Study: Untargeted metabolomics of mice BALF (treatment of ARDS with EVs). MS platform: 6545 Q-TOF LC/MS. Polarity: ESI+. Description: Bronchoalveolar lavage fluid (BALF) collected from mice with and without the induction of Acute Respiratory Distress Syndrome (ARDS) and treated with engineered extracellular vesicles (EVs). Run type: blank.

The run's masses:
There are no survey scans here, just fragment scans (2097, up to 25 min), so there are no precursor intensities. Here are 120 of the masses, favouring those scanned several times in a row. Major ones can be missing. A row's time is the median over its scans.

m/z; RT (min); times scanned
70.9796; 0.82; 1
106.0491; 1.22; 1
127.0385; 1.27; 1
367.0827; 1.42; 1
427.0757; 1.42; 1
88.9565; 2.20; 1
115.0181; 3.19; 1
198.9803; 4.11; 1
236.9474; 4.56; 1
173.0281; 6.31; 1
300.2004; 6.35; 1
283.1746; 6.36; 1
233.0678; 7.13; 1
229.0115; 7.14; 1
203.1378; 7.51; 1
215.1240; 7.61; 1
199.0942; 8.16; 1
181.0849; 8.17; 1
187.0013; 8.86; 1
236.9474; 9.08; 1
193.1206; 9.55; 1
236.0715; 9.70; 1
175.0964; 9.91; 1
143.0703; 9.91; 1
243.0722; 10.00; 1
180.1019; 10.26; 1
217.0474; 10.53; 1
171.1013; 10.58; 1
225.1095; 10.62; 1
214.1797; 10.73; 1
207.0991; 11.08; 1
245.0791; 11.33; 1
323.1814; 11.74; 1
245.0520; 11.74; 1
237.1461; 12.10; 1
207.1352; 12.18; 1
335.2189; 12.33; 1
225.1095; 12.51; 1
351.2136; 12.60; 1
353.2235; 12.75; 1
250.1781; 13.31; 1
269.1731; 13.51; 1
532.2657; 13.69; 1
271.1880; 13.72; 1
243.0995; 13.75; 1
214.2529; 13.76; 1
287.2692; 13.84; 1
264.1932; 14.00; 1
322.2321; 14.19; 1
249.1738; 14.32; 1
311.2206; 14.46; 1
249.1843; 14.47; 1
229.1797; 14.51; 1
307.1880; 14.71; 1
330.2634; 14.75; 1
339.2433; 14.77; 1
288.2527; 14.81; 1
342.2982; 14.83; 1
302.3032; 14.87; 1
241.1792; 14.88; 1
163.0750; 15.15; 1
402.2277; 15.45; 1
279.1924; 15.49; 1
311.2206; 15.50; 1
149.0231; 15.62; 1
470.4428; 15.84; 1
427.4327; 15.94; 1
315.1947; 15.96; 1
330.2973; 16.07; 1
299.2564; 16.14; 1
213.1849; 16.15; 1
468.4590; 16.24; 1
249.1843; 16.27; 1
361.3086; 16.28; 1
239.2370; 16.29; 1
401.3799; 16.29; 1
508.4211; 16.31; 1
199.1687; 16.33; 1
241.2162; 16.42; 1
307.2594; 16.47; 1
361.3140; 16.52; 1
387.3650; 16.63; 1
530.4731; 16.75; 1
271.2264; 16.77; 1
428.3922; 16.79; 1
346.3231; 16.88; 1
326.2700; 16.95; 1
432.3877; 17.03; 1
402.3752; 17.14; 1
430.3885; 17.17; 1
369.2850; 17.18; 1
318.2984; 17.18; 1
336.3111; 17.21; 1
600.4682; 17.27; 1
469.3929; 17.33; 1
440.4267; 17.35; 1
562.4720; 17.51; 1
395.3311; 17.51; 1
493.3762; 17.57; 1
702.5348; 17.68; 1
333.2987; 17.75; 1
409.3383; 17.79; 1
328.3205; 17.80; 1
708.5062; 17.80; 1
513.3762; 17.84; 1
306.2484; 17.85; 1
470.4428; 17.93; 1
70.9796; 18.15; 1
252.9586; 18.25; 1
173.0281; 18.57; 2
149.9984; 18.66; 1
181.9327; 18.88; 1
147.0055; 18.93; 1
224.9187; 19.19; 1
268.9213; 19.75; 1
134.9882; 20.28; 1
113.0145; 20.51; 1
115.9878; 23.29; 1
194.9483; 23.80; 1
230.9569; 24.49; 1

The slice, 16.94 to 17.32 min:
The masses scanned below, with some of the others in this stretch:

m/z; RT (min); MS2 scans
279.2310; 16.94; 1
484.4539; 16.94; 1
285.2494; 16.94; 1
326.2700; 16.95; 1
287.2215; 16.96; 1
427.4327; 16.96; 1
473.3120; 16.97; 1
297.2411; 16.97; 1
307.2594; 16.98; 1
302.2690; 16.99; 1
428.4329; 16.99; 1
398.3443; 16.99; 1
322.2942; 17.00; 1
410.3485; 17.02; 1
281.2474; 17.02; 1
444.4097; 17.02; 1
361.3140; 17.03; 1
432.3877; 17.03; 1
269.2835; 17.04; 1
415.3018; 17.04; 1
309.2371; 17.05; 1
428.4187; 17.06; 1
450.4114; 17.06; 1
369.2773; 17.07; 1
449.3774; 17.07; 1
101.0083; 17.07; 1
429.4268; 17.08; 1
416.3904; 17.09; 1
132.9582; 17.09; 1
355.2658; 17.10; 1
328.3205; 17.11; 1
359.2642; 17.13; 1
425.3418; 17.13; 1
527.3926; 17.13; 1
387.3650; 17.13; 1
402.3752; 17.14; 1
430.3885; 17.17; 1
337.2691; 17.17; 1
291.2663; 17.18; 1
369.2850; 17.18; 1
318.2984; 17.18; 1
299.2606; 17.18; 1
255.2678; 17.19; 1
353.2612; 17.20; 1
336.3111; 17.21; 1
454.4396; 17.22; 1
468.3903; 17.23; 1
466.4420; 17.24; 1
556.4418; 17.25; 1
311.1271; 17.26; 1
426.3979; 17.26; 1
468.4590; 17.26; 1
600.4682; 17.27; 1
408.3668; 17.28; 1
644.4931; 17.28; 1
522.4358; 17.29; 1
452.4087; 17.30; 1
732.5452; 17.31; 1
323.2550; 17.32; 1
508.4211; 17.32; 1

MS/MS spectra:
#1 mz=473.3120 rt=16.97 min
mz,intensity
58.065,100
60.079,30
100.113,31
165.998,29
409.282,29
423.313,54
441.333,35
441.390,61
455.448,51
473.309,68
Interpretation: Low-mass fragments fit 100.113 C6H14N+, 58.065 C3H8N+. Formula: undetermined. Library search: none.

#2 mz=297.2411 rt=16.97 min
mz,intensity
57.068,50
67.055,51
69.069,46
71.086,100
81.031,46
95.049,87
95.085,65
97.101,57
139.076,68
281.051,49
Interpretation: Low-mass fragments fit 97.101 C7H13+, 71.086 C5H11+, 69.069 C5H9+, 67.055 C5H7+. Formula: undetermined. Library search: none.

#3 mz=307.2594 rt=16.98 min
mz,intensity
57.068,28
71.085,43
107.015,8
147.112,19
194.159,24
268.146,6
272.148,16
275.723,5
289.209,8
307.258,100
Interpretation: Low-mass fragments fit 147.112 C6H15N2O2+, 71.085 C5H11+. Formula: undetermined. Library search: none.

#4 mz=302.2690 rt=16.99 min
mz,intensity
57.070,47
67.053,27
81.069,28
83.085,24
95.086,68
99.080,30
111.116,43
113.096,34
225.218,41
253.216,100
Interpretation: Tentative formulas, best first: C17H36NO3+ 0.63. If C17H36NO3+: assigned product ions: 253.216 C16H29O2+, 113.096 C7H13O+, 111.116 C8H15+, 99.080 C6H11O+, 95.086 C7H11+, 83.085 C6H11+, 81.069 C6H9+, 67.053 C5H7+, 57.070 C4H9+. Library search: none.

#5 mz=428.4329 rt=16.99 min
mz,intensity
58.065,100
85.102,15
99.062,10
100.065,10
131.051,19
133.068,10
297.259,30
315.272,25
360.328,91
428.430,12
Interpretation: Low-mass fragments fit 85.102 C6H13+, 58.065 C3H8N+. Formula: undetermined. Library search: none.

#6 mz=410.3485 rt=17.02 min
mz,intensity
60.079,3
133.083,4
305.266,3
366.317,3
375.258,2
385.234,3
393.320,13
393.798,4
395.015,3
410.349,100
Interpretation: Ion formula C21H48NO6+; adduct and structure open. This scan alone may not settle the call.

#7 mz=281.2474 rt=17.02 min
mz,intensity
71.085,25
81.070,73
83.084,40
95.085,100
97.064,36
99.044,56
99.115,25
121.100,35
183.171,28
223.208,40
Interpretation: Ion formula C18H33O2+; adduct and structure open.
Annotated peaks: 121.100: C9H13+ | 99.044: C5H7O2+ | 97.064: C6H9O+ | 95.085: C7H11+ | 81.070: C6H9+ | 71.085: C5H11+

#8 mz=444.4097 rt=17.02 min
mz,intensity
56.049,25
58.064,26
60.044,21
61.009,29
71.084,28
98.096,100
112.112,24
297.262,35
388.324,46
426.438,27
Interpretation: Ion formula probably C26H54NO4+. This scan alone may not settle the call.

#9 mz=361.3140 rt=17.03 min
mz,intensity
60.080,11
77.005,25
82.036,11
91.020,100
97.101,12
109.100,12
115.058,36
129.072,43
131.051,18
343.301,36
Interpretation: Ion formula probably C21H45O2S+.
Possible structures for C21H44O2S [M+H]+ (probability): 0.38 3-octadecylsulfanylpropane-1,2-diol, CCCCCCCCCCCCCCCCCCSCC(O)CO | 0.06 1-octadecylsulfinylpropan-2-ol, CCCCCCCCCCCCCCCCCCS(=O)CC(C)O | 0.06 2-decoxy-1-sulfanylundecan-1-ol, CCCCCCCCCCOC(CCCCCCCCC)C(O)S | 0.50 none of these
Annotated peaks: 343.301: C21H43OS+ loss of H2O | 129.072: C7H13S+ | 115.058: C6H11S+ | 97.101: C7H13+ | 91.020: C3H7OS+ | 77.005: C2H5OS+

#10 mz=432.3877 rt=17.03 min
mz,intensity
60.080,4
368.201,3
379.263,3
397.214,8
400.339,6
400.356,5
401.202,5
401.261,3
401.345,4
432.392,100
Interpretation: Losses from the precursor: CH5N to 401.345. Low-mass fragments fit 60.080 C3H10N+. Formula: undetermined. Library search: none.

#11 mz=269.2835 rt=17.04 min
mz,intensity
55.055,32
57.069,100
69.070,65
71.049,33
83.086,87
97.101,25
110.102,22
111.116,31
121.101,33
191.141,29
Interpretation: Ion formula probably C18H37O+.

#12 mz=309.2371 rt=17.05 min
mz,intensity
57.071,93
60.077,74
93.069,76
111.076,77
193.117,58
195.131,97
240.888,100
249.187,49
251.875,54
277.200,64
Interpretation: Low-mass fragments fit 57.071 C4H9+. Formula: undetermined. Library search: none.

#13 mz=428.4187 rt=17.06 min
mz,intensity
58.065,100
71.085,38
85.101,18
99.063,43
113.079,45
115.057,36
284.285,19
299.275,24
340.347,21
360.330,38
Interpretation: Low-mass fragments fit 85.101 C6H13+, 71.085 C5H11+, 58.065 C3H8N+. Formula: undetermined. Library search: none.

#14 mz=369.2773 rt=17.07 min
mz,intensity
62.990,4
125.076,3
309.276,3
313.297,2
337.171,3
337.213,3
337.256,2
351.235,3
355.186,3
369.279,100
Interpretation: Formula: undetermined. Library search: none.

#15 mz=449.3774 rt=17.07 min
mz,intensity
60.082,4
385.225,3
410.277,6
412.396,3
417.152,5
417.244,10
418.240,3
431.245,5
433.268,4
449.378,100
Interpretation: Low-mass fragments fit 60.082 C3H10N+. Formula: undetermined. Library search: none.

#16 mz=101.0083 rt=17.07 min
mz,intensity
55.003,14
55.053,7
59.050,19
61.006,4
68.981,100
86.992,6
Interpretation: Losses from the precursor: CH4O to 68.981, CH2O2 to 55.003. Formula: undetermined. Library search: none.

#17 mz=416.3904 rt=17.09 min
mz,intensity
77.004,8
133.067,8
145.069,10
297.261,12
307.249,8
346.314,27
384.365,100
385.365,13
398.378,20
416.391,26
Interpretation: Ion formula probably C28H50NO+.
Annotated peaks: 416.391: precursor | 398.378: C28H48N+ loss of H2O | 384.365: C27H46N+ loss of CH4O

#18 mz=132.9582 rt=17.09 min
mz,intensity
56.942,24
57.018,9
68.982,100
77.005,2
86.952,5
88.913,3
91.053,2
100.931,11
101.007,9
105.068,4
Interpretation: Reads as inorganic or metal-containing ion.

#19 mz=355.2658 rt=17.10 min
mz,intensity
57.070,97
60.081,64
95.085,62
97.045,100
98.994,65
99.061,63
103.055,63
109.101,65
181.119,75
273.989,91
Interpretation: Ion formula probably C24H35O2+. The call may need more than this one scan. Much of the strong signal is not assigned to this ion.

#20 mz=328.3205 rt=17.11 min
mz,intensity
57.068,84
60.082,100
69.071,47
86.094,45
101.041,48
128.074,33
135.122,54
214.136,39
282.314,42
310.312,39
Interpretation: Ion formula probably C20H42NO2+. Much of the strong signal is not assigned to this ion.

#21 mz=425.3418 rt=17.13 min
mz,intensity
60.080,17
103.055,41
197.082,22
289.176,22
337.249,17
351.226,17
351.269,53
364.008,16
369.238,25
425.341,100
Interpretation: Low-mass fragments fit 103.055 C8H7+, 60.080 C3H10N+. Formula: undetermined. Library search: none.

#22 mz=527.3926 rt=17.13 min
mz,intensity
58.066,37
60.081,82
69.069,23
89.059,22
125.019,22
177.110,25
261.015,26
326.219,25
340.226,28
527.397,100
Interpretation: Low-mass fragments fit 89.059 C4H9O2+, 69.069 C5H9+, 60.081 C3H10N+, 58.066 C3H8N+. Formula: undetermined. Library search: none.

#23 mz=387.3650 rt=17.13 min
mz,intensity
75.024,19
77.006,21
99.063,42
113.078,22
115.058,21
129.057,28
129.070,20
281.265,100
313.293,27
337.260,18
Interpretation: Low-mass fragments fit 129.070 C10H9+. Formula: undetermined. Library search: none.

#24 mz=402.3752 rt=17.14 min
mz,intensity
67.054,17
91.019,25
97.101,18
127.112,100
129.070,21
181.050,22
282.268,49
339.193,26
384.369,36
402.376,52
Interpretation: Low-mass fragments fit 129.070 C10H9+, 97.101 C7H13+, 67.054 C5H7+. Formula: undetermined. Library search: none.

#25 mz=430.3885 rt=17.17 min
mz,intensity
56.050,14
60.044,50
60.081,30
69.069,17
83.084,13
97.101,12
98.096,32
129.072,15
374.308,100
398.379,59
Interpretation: Low-mass fragments fit 98.096 C6H12N+, 97.101 C7H13+, 69.069 C5H9+, 60.081 C3H10N+, 60.044 C2H6NO+, 56.050 C3H6N+. Formula: undetermined. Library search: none.

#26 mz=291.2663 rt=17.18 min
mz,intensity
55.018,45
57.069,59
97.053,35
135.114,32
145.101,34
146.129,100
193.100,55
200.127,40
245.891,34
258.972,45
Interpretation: Ion formula probably C18H36NaO+. This ion alone may not settle the call. Much of the strong signal is not assigned to this ion.

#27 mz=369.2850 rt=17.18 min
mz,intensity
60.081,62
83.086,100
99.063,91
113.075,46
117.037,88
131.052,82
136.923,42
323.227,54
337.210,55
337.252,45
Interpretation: Low-mass fragments fit 83.086 C6H11+, 60.081 C3H10N+. Formula: undetermined. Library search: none.

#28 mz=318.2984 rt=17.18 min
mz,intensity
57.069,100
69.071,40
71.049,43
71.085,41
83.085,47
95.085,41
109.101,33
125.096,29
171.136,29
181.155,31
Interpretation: Low-mass fragments fit 83.085 C6H11+, 71.085 C5H11+, 69.071 C5H9+, 57.069 C4H9+. Formula: undetermined. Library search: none.

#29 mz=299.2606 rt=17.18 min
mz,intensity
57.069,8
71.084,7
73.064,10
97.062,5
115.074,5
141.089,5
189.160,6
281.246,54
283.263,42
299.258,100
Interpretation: Ion formula probably C18H35O3+. This scan alone may not settle the call.

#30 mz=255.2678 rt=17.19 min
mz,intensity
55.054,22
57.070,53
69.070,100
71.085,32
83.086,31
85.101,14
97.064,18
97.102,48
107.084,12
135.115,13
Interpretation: Ion formula C17H35O+; adduct and structure open.
Annotated peaks: 97.102: C7H13+ | 85.101: C6H13+ | 83.086: C6H11+ | 71.085: C5H11+ | 69.070: C5H9+ | 57.070: C4H9+ | 55.054: C4H7+

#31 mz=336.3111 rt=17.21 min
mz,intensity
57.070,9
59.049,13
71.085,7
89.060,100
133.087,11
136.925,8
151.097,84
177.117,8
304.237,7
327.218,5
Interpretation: Likely Triethylene Glycol Monododecyl Ether, CCCCCCCCCCCCOCCOCCOCCO or a close isomer (C18H38O4, [M+NH4]+). Class: Organooxygen compounds.
Annotated peaks: 151.097: C6H15O4+ | 71.085: C5H11+ | 59.049: C3H7O+ | 57.070: C4H9+

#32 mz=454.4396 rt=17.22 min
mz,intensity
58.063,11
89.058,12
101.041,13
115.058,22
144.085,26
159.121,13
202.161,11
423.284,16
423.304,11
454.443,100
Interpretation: Formula: undetermined. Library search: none.

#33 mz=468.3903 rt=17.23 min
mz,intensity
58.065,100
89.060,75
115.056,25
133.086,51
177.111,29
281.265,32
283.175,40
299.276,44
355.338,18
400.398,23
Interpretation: Ion formula C24H54NO7+; adduct and structure open. Class: Organooxygen compounds.
Annotated peaks: 283.175: C12H27O7+

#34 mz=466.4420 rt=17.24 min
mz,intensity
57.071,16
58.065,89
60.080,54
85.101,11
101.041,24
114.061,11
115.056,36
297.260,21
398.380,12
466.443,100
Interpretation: Losses from the precursor: C5H8 to 398.380. Low-mass fragments fit 85.101 C6H13+, 60.080 C3H10N+, 58.065 C3H8N+, 57.071 C4H9+. Formula: undetermined. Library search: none.

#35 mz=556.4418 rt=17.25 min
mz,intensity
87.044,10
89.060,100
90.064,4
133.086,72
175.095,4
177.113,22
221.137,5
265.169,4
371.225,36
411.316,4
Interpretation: Likely Octaethylene glycol monododecyl ether, CCCCCCCCCCCCOCCOCCOCCOCCOCCOCCOCCOCCO or a close isomer (C28H58O9, [M+NH4]+). Class: Organooxygen compounds.
Annotated peaks: 221.137: C10H21O5+ | 177.113: C8H17O4+ | 133.086: C6H13O3+ | 89.060: C4H9O2+ | 87.044: C4H7O2+

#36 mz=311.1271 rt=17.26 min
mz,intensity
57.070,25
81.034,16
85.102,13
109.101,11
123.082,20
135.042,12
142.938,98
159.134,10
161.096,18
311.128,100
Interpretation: Low-mass fragments fit 123.082 C8H11O+, 109.101 C8H13+, 85.102 C6H13+, 57.070 C4H9+. Formula: undetermined. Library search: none.

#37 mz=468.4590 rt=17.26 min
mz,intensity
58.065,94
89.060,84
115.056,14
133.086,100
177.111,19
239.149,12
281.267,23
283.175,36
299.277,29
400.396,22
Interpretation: Losses from the precursor: C5H8 to 400.396. Low-mass fragments fit 89.060 C4H9O2+, 58.065 C3H8N+. Formula: undetermined. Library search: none.

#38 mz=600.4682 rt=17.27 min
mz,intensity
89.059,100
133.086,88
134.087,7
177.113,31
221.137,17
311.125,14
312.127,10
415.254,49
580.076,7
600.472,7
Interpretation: [M+NH4]+ of C30H62O10; a weak lead is Polidocanol, CCCCCCCCCCCCOCCOCCOCCOCCOCCOCCOCCOCCOCCO or something close to it. Class: Organooxygen compounds.
Annotated peaks: 600.472: precursor | 415.254: C18H39O10+ | 177.113: C8H17O4+ | 133.086: C6H13O3+ | 89.059: C4H9O2+

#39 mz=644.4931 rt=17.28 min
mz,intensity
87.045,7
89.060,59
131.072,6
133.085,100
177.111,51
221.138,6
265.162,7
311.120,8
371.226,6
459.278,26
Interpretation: Ion C32H70NO11+, likely [M+NH4]+ of C32H66O11; structure open. Class: Organooxygen compounds.
Possible structures for C32H66O11 [M+NH4]+ (probability): 0.37 CCCCCCCCCCCCOCCOCCOCCOCCOCCOCCOCCOCCOCCOCCO | 0.06 CC(C)CC(C)CC(CC(C)C)OCCOCCOCCOCCOCCOCCOCCOCCOCCOCCO | 0.04 CCCCCCCCCCC(C)OCCOCCOCCOCCOCCOCCOCCOCCOCCOCCO (in silico) | 0.53 none of these
Annotated peaks: 459.278: C20H43O11+ | 371.226: C16H35O9+ | 221.138: C10H21O5+ | 177.111: C8H17O4+ | 133.085: C6H13O3+ | 131.072: C6H11O3+ | 89.060: C4H9O2+ | 87.045: C4H7O2+

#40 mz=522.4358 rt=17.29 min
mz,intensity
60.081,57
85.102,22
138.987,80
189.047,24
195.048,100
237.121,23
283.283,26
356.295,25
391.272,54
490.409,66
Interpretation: Losses from the precursor: CH4O to 490.409. Low-mass fragments fit 85.102 C6H13+, 60.081 C3H10N+. Formula: undetermined. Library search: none.

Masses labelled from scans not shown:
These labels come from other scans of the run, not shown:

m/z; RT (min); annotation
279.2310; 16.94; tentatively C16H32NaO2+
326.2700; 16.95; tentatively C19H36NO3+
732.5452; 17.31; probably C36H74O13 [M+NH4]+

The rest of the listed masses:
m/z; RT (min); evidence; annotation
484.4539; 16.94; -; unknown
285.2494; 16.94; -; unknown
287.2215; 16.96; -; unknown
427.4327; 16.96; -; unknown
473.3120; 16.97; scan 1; unknown
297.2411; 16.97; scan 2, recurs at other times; unknown (perhaps background, or a peak's tail)
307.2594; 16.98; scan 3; unknown
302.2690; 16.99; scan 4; unknown
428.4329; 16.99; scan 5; unknown
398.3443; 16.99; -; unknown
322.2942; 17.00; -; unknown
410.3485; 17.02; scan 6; probably C21H48NO6+
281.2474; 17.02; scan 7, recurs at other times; C18H33O2+ (perhaps background, or a peak's tail)
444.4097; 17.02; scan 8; tentatively C26H54NO4+
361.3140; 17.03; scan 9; tentatively C21H45O2S+
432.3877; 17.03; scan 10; unknown
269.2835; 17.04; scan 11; tentatively C18H37O+
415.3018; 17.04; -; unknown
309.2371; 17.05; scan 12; unknown
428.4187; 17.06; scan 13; unknown
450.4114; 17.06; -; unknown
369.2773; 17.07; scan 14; unknown
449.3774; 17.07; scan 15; unknown
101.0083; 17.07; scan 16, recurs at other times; unknown (perhaps background, or a peak's tail)
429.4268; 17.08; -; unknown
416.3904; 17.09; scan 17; tentatively C28H50NO+
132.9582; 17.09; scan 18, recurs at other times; probably an inorganic or metal-containing ion (perhaps background, or a peak's tail)
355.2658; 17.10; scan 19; tentatively C24H35O2+ (the spectrum may be mixed)
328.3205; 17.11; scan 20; tentatively C20H42NO2+ (the spectrum may be mixed)
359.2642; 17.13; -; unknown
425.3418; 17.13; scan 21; unknown
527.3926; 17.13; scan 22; unknown
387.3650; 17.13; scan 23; unknown
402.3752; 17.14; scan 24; unknown
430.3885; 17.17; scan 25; unknown
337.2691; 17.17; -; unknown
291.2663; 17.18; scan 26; tentatively C18H36NaO+ (the spectrum may be mixed)
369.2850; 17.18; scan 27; unknown
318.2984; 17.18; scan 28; unknown
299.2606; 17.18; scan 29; tentatively C18H35O3+
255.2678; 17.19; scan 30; C17H35O+
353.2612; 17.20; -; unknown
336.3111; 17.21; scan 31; likely Triethylene Glycol Monododecyl Ether or an isomer, C18H38O4 [M+NH4]+, usually a lab contaminant
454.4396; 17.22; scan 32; unknown
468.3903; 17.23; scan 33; C24H54NO7+
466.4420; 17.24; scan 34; unknown
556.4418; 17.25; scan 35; likely Octaethylene glycol monododecyl ether or an isomer, C28H58O9 [M+NH4]+, usually a lab contaminant
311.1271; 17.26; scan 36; unknown
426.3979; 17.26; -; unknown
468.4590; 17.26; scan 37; unknown
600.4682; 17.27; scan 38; tentatively Polidocanol or an isomer, C30H62O10 [M+NH4]+, usually a lab contaminant
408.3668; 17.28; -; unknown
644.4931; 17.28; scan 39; probably C32H66O11 [M+NH4]+
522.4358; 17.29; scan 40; unknown
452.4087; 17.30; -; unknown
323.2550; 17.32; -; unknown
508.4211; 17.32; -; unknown